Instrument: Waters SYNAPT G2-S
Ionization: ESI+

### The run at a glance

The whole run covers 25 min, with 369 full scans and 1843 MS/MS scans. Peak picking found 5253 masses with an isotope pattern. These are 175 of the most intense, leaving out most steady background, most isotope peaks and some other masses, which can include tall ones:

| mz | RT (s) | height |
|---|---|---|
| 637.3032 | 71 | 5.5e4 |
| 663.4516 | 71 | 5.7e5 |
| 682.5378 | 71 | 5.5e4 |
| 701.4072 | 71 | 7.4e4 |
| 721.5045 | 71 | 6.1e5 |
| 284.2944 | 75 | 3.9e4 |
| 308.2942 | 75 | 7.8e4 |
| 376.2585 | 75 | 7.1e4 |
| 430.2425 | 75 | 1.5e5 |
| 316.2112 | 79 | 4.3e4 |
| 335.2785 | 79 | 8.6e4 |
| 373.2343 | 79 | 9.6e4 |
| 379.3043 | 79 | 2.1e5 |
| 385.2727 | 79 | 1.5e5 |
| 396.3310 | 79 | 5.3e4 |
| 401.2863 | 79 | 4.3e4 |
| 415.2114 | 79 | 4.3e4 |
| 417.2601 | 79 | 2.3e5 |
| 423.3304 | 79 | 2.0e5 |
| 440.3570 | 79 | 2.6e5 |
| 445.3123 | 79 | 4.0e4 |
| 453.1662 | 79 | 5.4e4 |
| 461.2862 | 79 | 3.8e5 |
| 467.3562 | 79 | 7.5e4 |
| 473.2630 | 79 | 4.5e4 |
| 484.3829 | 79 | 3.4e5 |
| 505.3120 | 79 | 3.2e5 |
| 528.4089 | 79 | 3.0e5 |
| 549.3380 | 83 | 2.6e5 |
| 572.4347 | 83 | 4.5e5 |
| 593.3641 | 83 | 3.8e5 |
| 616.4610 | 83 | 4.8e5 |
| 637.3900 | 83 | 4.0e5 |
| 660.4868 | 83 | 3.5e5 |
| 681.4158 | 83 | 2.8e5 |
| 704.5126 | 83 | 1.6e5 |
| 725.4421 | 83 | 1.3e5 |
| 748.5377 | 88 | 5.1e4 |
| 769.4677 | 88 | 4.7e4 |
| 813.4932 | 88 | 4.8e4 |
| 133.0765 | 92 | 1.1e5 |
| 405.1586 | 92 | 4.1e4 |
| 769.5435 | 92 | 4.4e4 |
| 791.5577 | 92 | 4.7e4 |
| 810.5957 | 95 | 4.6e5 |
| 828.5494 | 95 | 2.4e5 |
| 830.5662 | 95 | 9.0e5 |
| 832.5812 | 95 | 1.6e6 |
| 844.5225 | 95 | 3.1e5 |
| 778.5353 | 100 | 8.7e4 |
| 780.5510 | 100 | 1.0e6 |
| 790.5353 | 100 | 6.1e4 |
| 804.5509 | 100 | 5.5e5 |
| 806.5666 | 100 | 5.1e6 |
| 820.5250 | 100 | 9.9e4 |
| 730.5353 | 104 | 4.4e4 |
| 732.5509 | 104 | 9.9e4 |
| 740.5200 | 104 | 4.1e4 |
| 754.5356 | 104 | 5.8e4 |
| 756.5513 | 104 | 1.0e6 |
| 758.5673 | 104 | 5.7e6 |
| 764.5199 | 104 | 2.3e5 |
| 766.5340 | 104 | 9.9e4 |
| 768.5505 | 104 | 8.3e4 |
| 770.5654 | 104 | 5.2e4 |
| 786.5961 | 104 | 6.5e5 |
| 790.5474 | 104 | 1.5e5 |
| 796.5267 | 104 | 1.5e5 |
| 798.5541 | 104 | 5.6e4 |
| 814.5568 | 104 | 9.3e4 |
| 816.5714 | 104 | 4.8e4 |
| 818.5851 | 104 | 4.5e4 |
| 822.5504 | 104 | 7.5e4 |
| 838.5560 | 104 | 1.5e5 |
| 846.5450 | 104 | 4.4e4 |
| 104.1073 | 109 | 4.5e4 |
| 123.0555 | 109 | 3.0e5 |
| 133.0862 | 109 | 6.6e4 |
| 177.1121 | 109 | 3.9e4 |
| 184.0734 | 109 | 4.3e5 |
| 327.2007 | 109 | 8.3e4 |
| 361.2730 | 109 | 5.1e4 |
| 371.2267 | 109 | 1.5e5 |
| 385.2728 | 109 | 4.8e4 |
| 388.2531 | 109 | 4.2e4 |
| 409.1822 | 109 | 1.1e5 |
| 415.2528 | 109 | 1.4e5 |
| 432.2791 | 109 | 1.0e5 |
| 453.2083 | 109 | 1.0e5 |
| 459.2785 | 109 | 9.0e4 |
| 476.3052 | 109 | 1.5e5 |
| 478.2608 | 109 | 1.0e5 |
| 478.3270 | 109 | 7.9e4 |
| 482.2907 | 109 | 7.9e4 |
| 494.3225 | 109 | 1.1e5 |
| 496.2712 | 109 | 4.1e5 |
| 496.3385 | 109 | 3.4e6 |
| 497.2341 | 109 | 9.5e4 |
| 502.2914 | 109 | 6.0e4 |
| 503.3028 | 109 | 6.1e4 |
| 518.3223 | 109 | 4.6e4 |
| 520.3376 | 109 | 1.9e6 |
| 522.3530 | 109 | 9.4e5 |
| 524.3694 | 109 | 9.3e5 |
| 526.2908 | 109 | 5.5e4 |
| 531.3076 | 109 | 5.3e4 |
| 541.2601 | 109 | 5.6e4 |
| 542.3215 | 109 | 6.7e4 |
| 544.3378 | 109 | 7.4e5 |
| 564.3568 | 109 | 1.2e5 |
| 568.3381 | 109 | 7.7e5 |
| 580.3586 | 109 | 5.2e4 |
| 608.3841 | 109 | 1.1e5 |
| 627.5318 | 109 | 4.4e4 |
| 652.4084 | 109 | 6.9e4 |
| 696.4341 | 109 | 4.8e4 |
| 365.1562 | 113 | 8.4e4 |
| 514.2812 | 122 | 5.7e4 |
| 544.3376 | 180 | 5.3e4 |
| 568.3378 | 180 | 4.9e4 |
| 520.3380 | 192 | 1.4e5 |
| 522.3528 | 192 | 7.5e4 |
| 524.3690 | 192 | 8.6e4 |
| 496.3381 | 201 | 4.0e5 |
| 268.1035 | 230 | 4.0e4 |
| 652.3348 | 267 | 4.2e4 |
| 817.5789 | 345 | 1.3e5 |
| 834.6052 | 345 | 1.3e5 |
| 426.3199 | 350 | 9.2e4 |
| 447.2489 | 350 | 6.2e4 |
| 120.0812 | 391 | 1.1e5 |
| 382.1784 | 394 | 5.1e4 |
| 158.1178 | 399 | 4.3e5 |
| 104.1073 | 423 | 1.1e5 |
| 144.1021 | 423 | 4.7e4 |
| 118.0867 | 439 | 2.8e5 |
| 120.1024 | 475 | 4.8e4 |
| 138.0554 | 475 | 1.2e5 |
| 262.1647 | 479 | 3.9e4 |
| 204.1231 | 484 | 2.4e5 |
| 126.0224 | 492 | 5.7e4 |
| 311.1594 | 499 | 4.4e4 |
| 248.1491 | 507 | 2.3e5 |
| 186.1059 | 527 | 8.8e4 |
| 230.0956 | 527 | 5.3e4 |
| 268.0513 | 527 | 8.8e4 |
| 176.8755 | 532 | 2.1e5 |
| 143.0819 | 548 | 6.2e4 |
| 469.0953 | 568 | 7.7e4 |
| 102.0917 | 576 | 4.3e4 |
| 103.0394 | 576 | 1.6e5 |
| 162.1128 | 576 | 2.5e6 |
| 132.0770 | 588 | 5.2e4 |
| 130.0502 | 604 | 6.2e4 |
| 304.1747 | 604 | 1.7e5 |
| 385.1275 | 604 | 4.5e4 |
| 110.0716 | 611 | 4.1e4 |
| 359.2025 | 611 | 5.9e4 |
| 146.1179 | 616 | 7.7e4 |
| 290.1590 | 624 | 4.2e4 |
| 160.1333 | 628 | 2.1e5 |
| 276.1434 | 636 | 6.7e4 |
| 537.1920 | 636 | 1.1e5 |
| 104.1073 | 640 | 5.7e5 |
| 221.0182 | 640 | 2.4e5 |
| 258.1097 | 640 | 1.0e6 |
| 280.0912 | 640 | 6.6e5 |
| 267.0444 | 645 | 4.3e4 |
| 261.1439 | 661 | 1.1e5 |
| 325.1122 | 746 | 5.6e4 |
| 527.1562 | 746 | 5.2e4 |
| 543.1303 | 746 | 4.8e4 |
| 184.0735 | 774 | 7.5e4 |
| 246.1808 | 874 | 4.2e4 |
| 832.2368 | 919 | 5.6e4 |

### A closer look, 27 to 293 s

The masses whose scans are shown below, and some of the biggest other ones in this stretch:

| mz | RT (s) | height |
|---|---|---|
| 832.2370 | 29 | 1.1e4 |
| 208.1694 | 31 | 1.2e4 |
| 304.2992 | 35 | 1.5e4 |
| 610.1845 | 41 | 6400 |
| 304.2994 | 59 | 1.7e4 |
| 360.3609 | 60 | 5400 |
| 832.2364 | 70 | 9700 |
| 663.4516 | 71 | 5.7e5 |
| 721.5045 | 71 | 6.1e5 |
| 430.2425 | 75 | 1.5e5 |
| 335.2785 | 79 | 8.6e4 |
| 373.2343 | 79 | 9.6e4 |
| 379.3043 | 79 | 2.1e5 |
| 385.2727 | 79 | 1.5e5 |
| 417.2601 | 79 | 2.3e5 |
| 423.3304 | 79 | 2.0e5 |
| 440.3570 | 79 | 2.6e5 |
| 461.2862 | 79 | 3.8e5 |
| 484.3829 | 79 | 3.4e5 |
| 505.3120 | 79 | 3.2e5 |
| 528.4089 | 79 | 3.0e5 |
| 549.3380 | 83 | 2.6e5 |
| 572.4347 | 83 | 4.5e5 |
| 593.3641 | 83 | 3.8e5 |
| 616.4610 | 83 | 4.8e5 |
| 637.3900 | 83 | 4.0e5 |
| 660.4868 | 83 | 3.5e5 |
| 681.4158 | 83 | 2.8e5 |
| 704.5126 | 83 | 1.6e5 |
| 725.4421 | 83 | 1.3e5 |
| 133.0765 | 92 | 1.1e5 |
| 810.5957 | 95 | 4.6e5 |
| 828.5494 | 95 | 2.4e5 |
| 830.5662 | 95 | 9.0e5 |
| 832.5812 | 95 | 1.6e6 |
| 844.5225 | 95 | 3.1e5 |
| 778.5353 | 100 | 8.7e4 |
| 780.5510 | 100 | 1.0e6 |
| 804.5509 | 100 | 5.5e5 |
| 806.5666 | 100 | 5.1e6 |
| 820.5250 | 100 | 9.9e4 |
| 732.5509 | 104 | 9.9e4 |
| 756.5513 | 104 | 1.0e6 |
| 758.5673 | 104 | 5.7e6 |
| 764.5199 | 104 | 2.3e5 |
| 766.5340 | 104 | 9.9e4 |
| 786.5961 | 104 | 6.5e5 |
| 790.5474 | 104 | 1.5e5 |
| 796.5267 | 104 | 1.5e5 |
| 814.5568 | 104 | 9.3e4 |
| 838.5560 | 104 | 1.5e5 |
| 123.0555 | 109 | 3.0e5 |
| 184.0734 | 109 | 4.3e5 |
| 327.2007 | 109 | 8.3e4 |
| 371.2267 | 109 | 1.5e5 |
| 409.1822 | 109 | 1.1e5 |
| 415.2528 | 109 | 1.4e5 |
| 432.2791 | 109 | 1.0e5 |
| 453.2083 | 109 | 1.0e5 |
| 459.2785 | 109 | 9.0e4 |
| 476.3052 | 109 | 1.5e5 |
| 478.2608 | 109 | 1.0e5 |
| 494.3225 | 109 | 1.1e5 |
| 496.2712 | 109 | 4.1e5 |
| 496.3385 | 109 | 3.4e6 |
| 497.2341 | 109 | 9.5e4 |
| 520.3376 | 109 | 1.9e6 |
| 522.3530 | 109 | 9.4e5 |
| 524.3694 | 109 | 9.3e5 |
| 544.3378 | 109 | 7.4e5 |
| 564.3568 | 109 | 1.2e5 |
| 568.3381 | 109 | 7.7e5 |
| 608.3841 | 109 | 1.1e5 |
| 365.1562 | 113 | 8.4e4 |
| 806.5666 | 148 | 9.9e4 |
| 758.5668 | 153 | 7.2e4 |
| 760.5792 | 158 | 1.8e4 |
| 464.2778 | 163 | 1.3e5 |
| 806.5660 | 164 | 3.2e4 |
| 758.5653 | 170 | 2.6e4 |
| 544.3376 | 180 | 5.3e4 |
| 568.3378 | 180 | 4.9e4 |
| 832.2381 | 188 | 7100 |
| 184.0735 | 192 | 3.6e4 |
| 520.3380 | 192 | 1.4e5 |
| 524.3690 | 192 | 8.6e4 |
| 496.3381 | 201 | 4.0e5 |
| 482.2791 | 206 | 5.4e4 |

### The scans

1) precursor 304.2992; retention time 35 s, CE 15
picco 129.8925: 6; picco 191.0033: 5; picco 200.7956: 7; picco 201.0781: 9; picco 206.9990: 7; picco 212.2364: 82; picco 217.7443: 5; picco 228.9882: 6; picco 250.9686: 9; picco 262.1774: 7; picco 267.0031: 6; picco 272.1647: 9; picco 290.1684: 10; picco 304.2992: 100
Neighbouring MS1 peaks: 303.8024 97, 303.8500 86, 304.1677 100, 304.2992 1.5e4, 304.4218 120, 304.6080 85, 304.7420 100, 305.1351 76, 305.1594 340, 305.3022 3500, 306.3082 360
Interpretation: Tentatively Benzododecinium, CCCCCCCCCCCC[N+](C)(C)Cc1ccccc1 or a related isomer (C21H38N, [M]+). Class: Benzene and substituted derivatives.
Fragment ions:
  304.2992 C21H38N+ precursor
  212.2364 C14H30N+
Structure candidates for C21H38N [M]+, most likely first:
  Benzododecinium, CCCCCCCCCCCC[N+](C)(C)Cc1ccccc1 0.28
  not listed 0.72

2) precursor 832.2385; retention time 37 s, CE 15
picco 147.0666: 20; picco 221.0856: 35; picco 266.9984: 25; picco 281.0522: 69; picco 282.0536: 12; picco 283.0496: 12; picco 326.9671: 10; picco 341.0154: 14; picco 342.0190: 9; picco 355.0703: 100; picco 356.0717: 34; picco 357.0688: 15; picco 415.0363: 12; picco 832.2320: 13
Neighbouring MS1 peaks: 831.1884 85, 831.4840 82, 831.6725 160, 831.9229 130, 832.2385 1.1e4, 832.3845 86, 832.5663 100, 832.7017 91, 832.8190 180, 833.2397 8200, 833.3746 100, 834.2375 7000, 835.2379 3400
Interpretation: Low-mass fragments fit 147.0666 C7H7N4+. No formula scored well. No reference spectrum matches.

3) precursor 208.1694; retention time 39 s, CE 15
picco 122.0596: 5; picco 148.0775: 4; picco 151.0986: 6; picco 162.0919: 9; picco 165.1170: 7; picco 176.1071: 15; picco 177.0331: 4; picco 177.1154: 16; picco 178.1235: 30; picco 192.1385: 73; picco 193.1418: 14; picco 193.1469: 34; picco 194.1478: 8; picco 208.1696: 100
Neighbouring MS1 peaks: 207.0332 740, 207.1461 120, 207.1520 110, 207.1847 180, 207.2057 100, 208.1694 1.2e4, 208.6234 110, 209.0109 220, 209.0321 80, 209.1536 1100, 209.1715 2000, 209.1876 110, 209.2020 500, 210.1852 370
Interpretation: Tentative composition C13H22NO+.
Fragment ions:
  208.1696 C13H22NO+ precursor
  193.1469 C12H19NO+•
  192.1385 C12H18NO+
  178.1235 C11H16NO+
  122.0596 C7H8NO+
Structure candidates for C13H21NO [M+H]+, most likely first:
  CC(C)(C)c1ccc(O)c(C(C)(C)C)n1 (in silico) 0.13
  not listed 0.87

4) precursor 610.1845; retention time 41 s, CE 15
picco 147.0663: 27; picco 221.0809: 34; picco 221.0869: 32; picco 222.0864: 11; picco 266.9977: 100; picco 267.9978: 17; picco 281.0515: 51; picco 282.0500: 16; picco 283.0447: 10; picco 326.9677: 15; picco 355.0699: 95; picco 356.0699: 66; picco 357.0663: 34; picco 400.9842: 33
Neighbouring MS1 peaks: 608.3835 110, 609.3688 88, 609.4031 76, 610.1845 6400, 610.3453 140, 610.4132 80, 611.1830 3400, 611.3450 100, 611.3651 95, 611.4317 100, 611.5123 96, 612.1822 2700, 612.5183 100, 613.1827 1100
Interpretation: Low-mass fragments fit 147.0663 C7H7N4+. No formula scored well. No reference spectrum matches.

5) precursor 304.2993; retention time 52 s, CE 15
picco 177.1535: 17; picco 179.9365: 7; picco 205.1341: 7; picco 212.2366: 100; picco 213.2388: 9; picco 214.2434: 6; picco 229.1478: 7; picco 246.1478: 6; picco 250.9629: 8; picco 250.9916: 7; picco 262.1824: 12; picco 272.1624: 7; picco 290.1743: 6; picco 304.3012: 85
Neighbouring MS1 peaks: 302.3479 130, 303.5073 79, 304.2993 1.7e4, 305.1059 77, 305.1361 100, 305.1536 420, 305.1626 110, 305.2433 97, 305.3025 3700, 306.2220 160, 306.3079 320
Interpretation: Tentatively Benzododecinium, CCCCCCCCCCCC[N+](C)(C)Cc1ccccc1 or a related isomer (C21H38N, [M]+). This scan alone may not settle the call.
Fragment ions:
  304.3012 C21H38N+ precursor
  212.2366 C14H30N+

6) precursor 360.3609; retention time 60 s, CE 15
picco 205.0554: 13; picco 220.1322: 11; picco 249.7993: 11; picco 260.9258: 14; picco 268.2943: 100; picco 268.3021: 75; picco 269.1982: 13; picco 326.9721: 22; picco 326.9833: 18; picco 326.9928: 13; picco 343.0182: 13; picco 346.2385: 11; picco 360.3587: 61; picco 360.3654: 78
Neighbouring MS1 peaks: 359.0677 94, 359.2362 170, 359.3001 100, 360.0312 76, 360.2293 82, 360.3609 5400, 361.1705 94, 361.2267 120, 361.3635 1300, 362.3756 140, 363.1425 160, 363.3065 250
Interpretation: The ion is C25H46N+. This scan alone may not settle the call. Some main peaks are unassigned, so the spectrum may be mixed.

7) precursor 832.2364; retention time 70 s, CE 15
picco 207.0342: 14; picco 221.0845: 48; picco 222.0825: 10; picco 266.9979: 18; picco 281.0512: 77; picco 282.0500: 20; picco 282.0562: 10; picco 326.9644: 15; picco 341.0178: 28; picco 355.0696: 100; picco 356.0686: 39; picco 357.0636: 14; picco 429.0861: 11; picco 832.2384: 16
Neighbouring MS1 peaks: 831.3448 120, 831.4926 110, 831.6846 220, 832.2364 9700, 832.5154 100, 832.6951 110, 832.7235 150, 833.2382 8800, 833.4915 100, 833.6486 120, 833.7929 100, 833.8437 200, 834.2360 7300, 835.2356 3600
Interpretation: No formula scored well. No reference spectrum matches.

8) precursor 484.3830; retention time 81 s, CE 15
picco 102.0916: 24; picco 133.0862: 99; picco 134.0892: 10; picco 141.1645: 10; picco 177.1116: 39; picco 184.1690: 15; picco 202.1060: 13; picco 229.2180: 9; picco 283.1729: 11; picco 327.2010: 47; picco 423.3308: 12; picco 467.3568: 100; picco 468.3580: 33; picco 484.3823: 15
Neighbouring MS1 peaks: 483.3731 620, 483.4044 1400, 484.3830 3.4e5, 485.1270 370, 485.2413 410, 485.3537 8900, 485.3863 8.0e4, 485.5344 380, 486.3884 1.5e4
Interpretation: The ion is C24H54NO8+.
Fragment ions:
  484.3823 C24H54NO8+ precursor
  467.3568 C24H51O8+
  423.3308 C22H47O7+
  327.2010 C14H31O8+
  184.1690 C11H22NO+
  177.1116 C8H17O4+
  141.1645 C10H21+
  133.0862 C6H13O3+

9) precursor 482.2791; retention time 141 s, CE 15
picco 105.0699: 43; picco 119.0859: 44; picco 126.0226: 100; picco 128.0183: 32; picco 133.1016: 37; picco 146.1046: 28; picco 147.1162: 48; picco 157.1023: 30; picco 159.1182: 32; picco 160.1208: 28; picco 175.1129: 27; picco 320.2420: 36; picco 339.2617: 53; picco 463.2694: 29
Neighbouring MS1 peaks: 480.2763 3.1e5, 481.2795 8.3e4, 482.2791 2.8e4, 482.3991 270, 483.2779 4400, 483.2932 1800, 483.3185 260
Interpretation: Low-mass fragments fit 133.1016 C10H13+, 119.0859 C9H11+, 105.0699 C8H9+. No formula scored well. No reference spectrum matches.

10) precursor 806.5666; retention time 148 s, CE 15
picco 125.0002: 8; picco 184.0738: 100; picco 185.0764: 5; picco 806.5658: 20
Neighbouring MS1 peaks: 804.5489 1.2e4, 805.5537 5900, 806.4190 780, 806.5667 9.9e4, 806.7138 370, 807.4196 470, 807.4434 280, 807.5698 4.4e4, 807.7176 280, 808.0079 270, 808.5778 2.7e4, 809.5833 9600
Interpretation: Ion C46H81NO8P+, likely [M+H]+ of C46H80NO8P; structure open. Class: Glycerophospholipids.
Fragment ions:
  806.5658 C46H81NO8P+ precursor
  184.0738 C5H15NO4P+
  125.0002 C2H6O4P+

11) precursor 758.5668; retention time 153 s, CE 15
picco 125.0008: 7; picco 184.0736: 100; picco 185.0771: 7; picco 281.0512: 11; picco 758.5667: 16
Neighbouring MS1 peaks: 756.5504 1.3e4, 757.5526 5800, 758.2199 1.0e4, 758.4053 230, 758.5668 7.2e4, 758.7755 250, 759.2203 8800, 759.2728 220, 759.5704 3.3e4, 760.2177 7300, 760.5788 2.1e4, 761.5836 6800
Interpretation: Level 3: PC 34:2 | C42H80NO8P | [M+H]+.
Fragment ions:
  758.5667 C42H81NO8P+ precursor
  184.0736 C5H15NO4P+
  125.0008 C2H6O4P+

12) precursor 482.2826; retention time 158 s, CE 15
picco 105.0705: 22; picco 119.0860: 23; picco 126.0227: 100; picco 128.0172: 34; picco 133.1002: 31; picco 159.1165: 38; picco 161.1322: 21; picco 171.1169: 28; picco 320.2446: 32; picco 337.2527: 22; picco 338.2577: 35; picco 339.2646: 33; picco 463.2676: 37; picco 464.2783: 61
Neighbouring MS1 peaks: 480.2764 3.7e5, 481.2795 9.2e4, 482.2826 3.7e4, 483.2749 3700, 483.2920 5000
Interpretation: Low-mass fragments fit 171.1169 C13H15+, 161.1322 C12H17+, 159.1165 C12H15+, 119.0860 C9H11+. No formula scored well. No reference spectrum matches.

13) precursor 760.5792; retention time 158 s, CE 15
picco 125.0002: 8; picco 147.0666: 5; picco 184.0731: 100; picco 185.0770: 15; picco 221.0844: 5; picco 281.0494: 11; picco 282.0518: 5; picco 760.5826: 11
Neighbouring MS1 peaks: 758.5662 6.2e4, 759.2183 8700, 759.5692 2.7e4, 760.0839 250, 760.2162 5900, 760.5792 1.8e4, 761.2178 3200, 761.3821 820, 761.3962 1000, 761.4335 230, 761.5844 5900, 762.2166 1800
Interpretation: Ion C42H83NO8P+, likely [M+H]+ of C42H82NO8P; structure open.
Fragment ions:
  760.5826 C42H83NO8P+ precursor
  184.0731 C5H15NO4P+
  125.0002 C2H6O4P+

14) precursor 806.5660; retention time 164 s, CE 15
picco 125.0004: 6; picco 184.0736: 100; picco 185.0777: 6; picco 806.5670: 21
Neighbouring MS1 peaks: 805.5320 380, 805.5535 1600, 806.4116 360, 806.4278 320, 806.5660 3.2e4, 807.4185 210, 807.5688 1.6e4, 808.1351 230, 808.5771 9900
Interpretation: Ion C46H81NO8P+, likely [M+H]+ of C46H80NO8P; structure open. Class: Glycerophospholipids.
Fragment ions:
  806.5670 C46H81NO8P+ precursor
  184.0736 C5H15NO4P+
  125.0004 C2H6O4P+

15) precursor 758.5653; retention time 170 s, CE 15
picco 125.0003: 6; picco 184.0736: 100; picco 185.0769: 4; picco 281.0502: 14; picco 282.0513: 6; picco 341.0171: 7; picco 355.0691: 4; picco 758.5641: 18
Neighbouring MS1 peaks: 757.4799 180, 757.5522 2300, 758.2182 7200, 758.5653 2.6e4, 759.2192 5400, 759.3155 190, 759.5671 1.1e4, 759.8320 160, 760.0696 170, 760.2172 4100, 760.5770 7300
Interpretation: [M+H]+ of PC 34:2, C42H80NO8P (rule-based lipid annotation). Only the total of carbons and double bonds is known.
Fragment ions:
  758.5641 C42H81NO8P+ precursor
  184.0736 C5H15NO4P+
  125.0003 C2H6O4P+

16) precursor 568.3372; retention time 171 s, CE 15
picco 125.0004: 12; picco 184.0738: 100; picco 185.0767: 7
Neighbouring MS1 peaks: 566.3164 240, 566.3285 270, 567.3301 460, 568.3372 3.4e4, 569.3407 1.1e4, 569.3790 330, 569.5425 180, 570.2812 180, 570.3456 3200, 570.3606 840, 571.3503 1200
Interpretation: A weak lead: LPC 22:6, C30H50NO7P, [M+H]+.
Fragment ions:
  184.0738 C5H15NO4P+
  125.0004 C2H6O4P+

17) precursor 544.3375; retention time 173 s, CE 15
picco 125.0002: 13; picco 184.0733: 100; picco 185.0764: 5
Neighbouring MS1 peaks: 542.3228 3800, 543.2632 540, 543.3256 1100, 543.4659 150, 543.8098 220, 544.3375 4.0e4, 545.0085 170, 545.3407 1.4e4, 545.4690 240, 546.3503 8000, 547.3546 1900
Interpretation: Ion C28H51NO7P+, likely [M+H]+ of C28H50NO7P; structure open. Class: Glycerophospholipids.
Fragment ions:
  184.0733 C5H15NO4P+
  125.0002 C2H6O4P+

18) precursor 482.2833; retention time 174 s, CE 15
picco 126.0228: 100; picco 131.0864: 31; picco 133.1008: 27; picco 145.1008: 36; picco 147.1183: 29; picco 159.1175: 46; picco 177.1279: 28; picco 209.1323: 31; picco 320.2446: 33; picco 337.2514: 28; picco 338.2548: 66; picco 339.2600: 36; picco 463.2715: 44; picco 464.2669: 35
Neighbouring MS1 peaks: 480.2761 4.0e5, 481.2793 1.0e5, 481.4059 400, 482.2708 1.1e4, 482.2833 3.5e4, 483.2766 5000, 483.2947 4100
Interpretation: Low-mass fragments fit 145.1008 C11H13+, 133.1008 C10H13+. No formula scored well. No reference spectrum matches.

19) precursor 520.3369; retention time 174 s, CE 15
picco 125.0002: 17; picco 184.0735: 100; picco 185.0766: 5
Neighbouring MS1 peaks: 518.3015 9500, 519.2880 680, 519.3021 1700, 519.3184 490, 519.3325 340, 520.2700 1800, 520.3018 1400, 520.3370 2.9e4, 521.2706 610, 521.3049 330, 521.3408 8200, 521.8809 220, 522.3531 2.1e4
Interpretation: Lipid: LPC 18:2 (C26H50NO7P, [M+H]+).
Fragment ions:
  184.0735 C5H15NO4P+
  125.0002 C2H6O4P+

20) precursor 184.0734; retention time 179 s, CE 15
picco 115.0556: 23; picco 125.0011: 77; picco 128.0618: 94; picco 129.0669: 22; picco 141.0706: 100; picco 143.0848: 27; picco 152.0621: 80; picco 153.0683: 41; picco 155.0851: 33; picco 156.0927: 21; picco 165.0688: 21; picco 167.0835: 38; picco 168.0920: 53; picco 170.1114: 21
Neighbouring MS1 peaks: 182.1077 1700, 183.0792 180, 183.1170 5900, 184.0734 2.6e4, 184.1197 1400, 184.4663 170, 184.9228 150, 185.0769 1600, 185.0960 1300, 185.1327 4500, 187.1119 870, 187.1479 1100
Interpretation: Elutes with scan 19, which has this ion among its fragments, so it may be a piece formed before the scan. Going by this scan only: The ion is C5H15NO4P+. Possibly formed in the source. Some main peaks are unassigned, so the spectrum may be mixed.

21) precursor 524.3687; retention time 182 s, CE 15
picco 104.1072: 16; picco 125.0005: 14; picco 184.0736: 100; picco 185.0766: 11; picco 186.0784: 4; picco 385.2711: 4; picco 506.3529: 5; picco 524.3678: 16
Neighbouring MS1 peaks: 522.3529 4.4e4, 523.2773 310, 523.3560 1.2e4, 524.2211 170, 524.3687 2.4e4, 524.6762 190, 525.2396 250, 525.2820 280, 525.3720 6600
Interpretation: LPC 18:0, C26H54NO7P, [M+H]+; lysophosphatidylcholine by its class-specific fragments.
Fragment ions:
  524.3678 C26H55NO7P+ precursor
  385.2711 C18H42O6P+
  184.0736 C5H15NO4P+
  125.0005 C2H6O4P+
  104.1072 C5H14NO+

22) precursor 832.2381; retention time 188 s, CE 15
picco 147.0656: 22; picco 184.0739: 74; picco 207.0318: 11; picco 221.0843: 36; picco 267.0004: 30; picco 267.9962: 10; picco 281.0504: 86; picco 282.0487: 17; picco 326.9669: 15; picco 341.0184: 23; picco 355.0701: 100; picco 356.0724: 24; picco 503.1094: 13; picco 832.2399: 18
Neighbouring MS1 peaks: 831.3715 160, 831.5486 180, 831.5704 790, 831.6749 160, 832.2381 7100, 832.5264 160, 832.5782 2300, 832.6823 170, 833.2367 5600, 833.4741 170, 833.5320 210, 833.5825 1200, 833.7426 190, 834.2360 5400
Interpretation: Low-mass fragments fit 147.0656 C6H11O4+. No formula scored well. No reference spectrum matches.

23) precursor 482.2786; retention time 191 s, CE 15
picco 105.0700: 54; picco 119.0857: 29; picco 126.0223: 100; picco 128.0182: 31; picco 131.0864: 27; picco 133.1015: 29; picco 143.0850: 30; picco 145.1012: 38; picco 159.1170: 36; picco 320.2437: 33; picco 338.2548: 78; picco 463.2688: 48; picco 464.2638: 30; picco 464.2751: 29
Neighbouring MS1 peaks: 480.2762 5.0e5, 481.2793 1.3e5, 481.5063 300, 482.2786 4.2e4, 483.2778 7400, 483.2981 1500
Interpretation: Low-mass fragments fit 159.1170 C12H15+, 145.1012 C11H13+, 133.1015 C10H13+, 119.0857 C9H11+, 105.0700 C8H9+. No formula scored well. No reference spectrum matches.

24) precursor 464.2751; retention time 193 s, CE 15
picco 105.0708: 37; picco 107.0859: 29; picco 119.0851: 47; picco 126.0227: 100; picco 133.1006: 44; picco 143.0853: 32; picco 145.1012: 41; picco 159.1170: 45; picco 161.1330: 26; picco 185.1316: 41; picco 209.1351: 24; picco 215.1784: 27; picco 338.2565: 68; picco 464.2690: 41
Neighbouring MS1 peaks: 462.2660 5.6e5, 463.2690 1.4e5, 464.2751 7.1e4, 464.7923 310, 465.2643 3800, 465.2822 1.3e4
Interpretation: Low-mass fragments fit 159.1170 C12H15+, 145.1012 C11H13+, 143.0853 C11H11+, 119.0851 C9H11+, 107.0859 C8H11+. No formula scored well. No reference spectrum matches.

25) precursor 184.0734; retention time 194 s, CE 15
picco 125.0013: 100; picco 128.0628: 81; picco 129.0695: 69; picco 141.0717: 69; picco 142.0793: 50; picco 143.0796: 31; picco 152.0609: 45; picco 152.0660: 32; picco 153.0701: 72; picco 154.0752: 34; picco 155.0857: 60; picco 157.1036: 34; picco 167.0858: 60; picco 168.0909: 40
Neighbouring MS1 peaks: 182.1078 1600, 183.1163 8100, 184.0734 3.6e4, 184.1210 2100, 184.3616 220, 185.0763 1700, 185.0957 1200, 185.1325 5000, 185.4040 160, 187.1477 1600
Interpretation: This mass peaks at the same time as that of scan 19, which has this ion among its fragments, so it may be a piece formed before the scan. Without that clue: Tentative composition C5H15NO4P+. This scan alone may not settle the call. Some main peaks are unassigned, so the spectrum may be mixed.

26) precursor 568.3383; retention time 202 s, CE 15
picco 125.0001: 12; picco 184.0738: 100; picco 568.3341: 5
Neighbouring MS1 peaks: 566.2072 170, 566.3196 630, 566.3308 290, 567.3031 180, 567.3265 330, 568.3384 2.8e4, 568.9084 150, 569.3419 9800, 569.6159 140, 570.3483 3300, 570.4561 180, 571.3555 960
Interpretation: Lipid: LPC 22:6 (C30H50NO7P, [M+H]+).
Fragment ions:
  568.3341 C30H51NO7P+ precursor
  184.0738 C5H15NO4P+
  125.0001 C2H6O4P+

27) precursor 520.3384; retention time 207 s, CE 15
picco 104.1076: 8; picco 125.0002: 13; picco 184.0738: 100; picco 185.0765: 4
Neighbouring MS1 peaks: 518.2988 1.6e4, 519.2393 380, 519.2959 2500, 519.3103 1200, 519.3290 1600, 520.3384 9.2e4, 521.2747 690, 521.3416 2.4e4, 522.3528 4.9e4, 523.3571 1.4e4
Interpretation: LPC 18:2, C26H50NO7P, [M+H]+; lysophosphatidylcholine by its class-specific fragments.
Fragment ions:
  184.0738 C5H15NO4P+
  125.0002 C2H6O4P+
  104.1076 C5H14NO+

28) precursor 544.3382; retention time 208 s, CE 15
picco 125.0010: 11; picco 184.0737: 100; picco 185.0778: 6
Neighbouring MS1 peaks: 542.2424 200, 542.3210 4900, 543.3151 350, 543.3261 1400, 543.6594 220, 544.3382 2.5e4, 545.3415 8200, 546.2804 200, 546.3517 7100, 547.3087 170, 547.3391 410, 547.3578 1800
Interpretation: [M+H]+ of LPC 20:4, C28H50NO7P.
Fragment ions:
  184.0737 C5H15NO4P+

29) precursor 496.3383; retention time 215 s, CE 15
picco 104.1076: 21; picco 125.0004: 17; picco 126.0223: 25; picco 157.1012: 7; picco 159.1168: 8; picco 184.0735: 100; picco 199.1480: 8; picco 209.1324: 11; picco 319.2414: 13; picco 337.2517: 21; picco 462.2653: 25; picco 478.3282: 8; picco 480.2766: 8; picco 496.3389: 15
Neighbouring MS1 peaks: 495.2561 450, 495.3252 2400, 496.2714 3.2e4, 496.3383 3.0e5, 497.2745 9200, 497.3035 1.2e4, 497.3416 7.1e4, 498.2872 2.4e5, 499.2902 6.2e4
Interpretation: lysophosphatidylcholine; LPC 16:0; C24H50NO7P; [M+H]+.
Fragment ions:
  496.3389 C24H51NO7P+ precursor
  478.3282 C24H49NO6P+
  209.1324 C16H17+
  199.1480 C15H19+
  184.0735 C5H15NO4P+
  159.1168 C12H15+
  157.1012 C12H13+
  125.0004 C2H6O4P+
  104.1076 C5H14NO+

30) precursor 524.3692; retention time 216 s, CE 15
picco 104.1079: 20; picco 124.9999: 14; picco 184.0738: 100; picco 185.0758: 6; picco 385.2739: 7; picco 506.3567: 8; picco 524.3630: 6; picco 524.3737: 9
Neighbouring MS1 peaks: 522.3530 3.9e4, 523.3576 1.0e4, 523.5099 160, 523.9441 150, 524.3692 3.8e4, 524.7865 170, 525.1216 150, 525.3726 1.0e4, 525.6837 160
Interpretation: [M+H]+ of LPC 18:0, C26H54NO7P (rule-based lipid annotation).
Fragment ions:
  524.3737 C26H55NO7P+ precursor
  184.0738 C5H15NO4P+
  124.9999 C2H6O4P+
  104.1079 C5H14NO+

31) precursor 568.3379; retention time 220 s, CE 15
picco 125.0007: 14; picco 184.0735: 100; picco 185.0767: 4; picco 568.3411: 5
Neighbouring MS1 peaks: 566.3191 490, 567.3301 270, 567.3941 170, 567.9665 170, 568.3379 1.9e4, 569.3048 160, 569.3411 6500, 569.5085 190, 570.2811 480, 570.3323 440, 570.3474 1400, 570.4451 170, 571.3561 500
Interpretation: [M+H]+ of LPC 22:6, C30H50NO7P (rule-based lipid annotation). Double-bond position and branching are not determined.
Fragment ions:
  568.3411 C30H51NO7P+ precursor
  184.0735 C5H15NO4P+
  125.0007 C2H6O4P+

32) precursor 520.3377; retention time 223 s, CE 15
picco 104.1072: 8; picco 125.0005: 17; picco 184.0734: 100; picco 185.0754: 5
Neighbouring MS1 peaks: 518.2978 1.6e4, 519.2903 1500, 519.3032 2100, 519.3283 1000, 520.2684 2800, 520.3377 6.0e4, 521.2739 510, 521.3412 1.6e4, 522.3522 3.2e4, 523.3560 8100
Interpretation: LPC 18:2, C26H50NO7P, [M+H]+; lysophosphatidylcholine by its class-specific fragments. Double-bond position and branching are not determined.
Fragment ions:
  184.0734 C5H15NO4P+
  125.0005 C2H6O4P+
  104.1072 C5H14NO+

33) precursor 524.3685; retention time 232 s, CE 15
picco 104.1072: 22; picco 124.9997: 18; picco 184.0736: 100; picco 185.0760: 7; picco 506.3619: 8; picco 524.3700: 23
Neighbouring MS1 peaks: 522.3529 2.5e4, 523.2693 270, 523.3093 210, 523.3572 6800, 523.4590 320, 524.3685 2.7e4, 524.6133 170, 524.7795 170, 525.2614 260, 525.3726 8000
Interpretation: Fragments are those of a lysophosphatidylcholine. Mass fits LPC 18:0, C26H54NO7P, as [M+H]+.
Fragment ions:
  524.3700 C26H55NO7P+ precursor
  506.3619 C26H53NO6P+
  184.0736 C5H15NO4P+
  124.9997 C2H6O4P+
  104.1072 C5H14NO+

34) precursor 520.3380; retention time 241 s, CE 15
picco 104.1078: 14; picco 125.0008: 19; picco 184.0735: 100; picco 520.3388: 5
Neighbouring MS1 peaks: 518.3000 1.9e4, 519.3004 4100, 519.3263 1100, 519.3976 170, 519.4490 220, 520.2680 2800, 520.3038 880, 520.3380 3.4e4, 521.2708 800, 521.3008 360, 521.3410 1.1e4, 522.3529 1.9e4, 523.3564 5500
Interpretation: LPC 18:2, C26H50NO7P, [M+H]+; lysophosphatidylcholine by its class-specific fragments.
Fragment ions:
  520.3388 C26H51NO7P+ precursor
  184.0735 C5H15NO4P+
  125.0008 C2H6O4P+
  104.1078 C5H14NO+

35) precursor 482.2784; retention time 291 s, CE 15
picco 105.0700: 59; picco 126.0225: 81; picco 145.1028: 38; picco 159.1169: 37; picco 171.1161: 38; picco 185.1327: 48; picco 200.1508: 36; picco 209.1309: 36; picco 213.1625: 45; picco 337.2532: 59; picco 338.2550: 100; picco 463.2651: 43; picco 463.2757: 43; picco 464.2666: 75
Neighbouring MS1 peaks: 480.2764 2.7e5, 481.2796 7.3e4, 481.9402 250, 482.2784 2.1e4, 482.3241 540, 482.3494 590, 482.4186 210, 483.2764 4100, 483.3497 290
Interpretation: Low-mass fragments fit 159.1169 C12H15+, 105.0700 C8H9+. No formula scored well. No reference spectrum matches.

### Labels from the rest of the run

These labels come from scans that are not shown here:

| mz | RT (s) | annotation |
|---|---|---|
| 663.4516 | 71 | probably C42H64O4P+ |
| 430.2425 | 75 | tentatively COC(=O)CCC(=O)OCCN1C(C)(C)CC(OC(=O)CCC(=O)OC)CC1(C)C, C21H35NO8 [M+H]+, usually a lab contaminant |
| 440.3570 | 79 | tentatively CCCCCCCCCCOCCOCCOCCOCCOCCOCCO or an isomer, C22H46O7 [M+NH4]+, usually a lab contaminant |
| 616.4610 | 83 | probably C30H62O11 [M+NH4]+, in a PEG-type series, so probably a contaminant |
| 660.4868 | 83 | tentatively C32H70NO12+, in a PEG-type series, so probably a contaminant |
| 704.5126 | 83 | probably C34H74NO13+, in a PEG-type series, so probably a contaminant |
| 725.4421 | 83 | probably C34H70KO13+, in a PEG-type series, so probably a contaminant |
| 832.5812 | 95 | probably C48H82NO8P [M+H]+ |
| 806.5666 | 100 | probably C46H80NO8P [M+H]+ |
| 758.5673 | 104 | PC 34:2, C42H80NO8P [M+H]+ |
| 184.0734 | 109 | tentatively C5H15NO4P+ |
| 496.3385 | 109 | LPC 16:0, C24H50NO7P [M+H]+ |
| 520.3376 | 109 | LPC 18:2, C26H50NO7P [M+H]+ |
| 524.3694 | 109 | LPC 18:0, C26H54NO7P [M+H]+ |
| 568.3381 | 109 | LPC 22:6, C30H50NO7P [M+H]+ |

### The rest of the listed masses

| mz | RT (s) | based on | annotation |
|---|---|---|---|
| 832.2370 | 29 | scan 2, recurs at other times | no label (perhaps background, or a peak's tail) |
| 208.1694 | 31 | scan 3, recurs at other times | tentatively C13H22NO+ (perhaps background, or a peak's tail) |
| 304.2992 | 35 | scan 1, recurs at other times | tentatively Benzododecinium or an isomer, C21H38N [M]+, usually a lab contaminant (perhaps background, or a peak's tail) |
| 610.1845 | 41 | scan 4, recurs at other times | no label (perhaps background, or a peak's tail) |
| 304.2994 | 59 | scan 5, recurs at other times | tentatively Benzododecinium or an isomer, C21H38N [M]+, usually a lab contaminant (perhaps background, or a peak's tail) |
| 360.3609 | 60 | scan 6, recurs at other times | probably C25H46N+ (the spectrum may be mixed) (perhaps background, or a peak's tail) |
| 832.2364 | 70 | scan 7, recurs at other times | no label (perhaps background, or a peak's tail) |
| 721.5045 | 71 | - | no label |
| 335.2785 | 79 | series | probably an ethoxylated polymer, one of a series 44.026 Da apart in neutral mass |
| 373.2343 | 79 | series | probably an ethoxylated polymer, one of a series 44.026 Da apart in neutral mass |
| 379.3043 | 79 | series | probably an ethoxylated polymer, one of a series 44.026 Da apart in neutral mass |
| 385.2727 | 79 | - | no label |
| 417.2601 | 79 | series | probably an ethoxylated polymer, one of a series 44.026 Da apart in neutral mass |
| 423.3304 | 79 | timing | probably [M+H]+ of the molecule that gives 440.3570 (tentatively CCCCCCCCCCOCCOCCOCCOCCOCCOCCO or an isomer), usually a lab contaminant |
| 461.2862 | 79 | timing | probably [M+K]+ of the molecule that gives 440.3570 (tentatively CCCCCCCCCCOCCOCCOCCOCCOCCOCCO or an isomer), usually a lab contaminant |
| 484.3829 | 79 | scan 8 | C24H54NO8+, in a PEG-type series, so probably a contaminant |
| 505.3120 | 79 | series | probably an ethoxylated polymer, one of a series 44.026 Da apart in neutral mass |
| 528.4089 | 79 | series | probably an ethoxylated polymer, one of a series 44.026 Da apart in neutral mass |
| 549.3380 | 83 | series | probably an ethoxylated polymer, one of a series 44.026 Da apart in neutral mass |
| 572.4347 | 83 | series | probably an ethoxylated polymer, one of a series 44.026 Da apart in neutral mass |
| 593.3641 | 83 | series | probably an ethoxylated polymer, one of a series 44.026 Da apart in neutral mass |
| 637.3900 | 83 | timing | probably [M+K]+ of the molecule that gives 616.4610 (C30H62O11), in a PEG-type series, so probably a contaminant |
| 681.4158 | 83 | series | probably an ethoxylated polymer, one of a series 44.026 Da apart in neutral mass |
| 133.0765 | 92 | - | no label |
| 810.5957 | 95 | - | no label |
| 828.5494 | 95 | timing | probably [M+Na]+ of the molecule that gives 806.5666 (C46H80NO8P) |
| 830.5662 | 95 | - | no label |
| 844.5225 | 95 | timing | probably [M+K]+ of the molecule that gives 806.5666 (C46H80NO8P) |
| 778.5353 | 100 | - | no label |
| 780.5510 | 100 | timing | probably [M+Na]+ of the molecule that gives 758.5673 (PC 34:2) |
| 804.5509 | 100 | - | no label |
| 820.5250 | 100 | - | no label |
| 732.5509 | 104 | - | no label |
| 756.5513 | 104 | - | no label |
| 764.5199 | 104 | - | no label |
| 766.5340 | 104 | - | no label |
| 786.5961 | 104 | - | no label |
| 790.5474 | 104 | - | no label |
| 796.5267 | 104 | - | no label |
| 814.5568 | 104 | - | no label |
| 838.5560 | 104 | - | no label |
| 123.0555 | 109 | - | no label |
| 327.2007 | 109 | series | probably an ethoxylated polymer, one of a series 44.026 Da apart in neutral mass |
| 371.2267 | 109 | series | probably an ethoxylated polymer, one of a series 44.026 Da apart in neutral mass |
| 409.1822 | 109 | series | probably an ethoxylated polymer, one of a series 44.026 Da apart in neutral mass |
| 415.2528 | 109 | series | probably an ethoxylated polymer, one of a series 44.026 Da apart in neutral mass |
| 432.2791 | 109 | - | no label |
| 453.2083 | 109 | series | probably an ethoxylated polymer, one of a series 44.026 Da apart in neutral mass |
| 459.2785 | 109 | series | probably an ethoxylated polymer, one of a series 44.026 Da apart in neutral mass |
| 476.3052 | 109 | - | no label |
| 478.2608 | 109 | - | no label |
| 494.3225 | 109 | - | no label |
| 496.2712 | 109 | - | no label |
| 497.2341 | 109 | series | probably an ethoxylated polymer, one of a series 44.026 Da apart in neutral mass |
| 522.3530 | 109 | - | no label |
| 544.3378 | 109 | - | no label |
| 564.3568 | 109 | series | probably an ethoxylated polymer, one of a series 44.026 Da apart in neutral mass |
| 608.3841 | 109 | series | probably an ethoxylated polymer, one of a series 44.026 Da apart in neutral mass |
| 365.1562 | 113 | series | probably an ethoxylated polymer, one of a series 44.026 Da apart in neutral mass |
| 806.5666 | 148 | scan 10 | probably C46H80NO8P [M+H]+ |
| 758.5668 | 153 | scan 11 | PC 34:2, C42H80NO8P [M+H]+ |
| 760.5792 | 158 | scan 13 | probably C42H82NO8P [M+H]+ |
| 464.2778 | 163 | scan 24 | no label |
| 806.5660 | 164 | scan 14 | probably C46H80NO8P [M+H]+ |
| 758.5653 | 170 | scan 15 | PC 34:2, C42H80NO8P [M+H]+ |
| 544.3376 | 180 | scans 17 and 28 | LPC 20:4, C28H50NO7P [M+H]+ |
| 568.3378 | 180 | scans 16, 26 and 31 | LPC 22:6, C30H50NO7P [M+H]+ |
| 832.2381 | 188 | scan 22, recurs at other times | no label (perhaps background, or a peak's tail) |
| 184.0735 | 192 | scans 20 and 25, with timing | C5H15NO4P+, probably an in-source fragment of the molecule that gives 520.3380 (LPC 18:2) |
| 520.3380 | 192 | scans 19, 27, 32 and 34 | LPC 18:2, C26H50NO7P [M+H]+ |
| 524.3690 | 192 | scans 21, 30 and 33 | LPC 18:0, C26H54NO7P [M+H]+ |
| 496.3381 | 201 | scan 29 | LPC 16:0, C24H50NO7P [M+H]+ |
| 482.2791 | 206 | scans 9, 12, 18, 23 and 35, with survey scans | probably an isotope peak of 480.2765 |

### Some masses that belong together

- At 79 s, 3 masses probably come from one molecule, tentatively CCCCCCCCCCOCCOCCOCCOCCOCCOCCO or an isomer (C22H46O7), usually a lab contaminant: 440.3570 [M+NH4]+, 423.3304 [M+H]+ and 461.2862 [M+K]+.
- At 83 s, 2 masses probably come from one molecule, C30H62O11, in a PEG-type series, so probably a contaminant: 616.4610 [M+NH4]+ and 637.3900 [M+K]+.
- At 100 s, 3 masses probably come from one molecule, C46H80NO8P: 806.5666 [M+H]+, 828.5494 [M+Na]+ and 844.5225 [M+K]+.
- At 104 s, 2 masses probably come from one molecule, PC 34:2 (C42H80NO8P): 758.5673 [M+H]+ and 780.5510 [M+Na]+.
- At 192 s, 2 masses probably come from one molecule, LPC 18:2 (C26H50NO7P): 520.3380 [M+H]+ and 184.0735 fragment.